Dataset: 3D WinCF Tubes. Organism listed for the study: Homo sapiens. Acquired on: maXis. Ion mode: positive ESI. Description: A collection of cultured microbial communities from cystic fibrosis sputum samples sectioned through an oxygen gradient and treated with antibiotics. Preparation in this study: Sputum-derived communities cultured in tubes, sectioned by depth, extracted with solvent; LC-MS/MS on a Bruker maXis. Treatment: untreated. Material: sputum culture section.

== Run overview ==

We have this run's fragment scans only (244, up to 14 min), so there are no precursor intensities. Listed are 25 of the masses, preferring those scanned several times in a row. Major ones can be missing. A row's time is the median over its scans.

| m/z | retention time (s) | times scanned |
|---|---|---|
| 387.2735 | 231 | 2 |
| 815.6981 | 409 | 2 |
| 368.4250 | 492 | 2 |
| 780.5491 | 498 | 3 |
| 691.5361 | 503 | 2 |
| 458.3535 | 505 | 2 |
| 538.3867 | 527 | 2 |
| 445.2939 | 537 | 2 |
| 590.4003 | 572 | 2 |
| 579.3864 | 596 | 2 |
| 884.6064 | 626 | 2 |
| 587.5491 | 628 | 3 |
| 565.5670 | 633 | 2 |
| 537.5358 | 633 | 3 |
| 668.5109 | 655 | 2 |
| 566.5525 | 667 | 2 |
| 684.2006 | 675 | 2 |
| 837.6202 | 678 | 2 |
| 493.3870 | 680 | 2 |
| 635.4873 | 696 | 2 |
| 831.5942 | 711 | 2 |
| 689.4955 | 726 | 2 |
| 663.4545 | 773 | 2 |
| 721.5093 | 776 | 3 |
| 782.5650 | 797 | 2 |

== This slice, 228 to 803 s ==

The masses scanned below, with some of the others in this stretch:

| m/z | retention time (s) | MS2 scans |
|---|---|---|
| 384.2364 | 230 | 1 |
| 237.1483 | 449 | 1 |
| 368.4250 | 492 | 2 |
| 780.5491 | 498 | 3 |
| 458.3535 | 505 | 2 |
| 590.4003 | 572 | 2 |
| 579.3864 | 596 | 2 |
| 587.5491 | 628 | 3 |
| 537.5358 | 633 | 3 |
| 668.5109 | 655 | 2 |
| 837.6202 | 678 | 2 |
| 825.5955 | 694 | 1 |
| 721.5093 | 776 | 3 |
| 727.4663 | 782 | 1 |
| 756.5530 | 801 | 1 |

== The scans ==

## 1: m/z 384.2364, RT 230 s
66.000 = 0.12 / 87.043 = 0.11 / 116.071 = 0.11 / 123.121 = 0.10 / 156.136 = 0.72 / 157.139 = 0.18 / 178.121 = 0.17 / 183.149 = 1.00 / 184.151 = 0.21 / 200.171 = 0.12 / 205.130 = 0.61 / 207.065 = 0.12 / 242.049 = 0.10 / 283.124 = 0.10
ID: Small ions: 116.071 C5H10NO2+, 87.043 C4H7O2+. No confident formula. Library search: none.

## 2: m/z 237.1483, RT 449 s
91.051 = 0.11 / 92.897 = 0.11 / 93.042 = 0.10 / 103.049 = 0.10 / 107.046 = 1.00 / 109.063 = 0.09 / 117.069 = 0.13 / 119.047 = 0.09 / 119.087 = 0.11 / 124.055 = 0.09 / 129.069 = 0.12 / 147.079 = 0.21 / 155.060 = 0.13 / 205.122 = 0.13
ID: C14H21O3+; most likely C14H20O3 as [M+H]+. No structure assigned. Some main peaks are unassigned, so the spectrum may be mixed.

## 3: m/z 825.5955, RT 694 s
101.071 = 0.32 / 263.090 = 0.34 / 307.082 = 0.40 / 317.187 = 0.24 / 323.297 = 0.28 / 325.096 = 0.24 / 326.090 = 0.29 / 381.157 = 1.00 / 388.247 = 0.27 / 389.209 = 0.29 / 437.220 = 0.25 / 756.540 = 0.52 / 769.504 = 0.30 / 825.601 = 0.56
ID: Small ions: 101.071 C4H9N2O+. No confident formula. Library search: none.

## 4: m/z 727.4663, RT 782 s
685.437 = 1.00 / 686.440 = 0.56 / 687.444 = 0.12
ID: Ion formula probably C41H69NaO7P+. This ion alone may not settle the call. Some main peaks are unassigned, so the spectrum may be mixed.

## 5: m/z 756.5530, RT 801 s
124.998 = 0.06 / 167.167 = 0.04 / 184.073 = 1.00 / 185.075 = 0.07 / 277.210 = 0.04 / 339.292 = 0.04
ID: Likely the lipid PC 34:3 (C42H78NO8P, [M+H]+).
Annotated peaks: 124.998: C2H6O4P+

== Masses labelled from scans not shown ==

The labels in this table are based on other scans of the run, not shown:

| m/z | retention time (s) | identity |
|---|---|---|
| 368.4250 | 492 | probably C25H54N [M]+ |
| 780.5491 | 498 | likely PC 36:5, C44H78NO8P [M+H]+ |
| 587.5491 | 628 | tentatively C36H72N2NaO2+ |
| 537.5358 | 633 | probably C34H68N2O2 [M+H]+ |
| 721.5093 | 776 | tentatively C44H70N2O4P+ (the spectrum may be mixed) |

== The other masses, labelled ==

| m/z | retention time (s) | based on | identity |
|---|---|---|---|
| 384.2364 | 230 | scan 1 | unassigned |
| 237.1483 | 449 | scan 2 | probably C14H20O3 [M+H]+ (the spectrum may be mixed) |
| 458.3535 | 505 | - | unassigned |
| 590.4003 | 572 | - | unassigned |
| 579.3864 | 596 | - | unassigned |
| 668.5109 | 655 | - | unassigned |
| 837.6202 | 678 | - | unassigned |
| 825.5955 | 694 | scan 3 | unassigned |
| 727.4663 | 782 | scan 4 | tentatively C41H69NaO7P+ (the spectrum may be mixed) |
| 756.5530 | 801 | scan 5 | likely PC 34:3, C42H78NO8P [M+H]+ |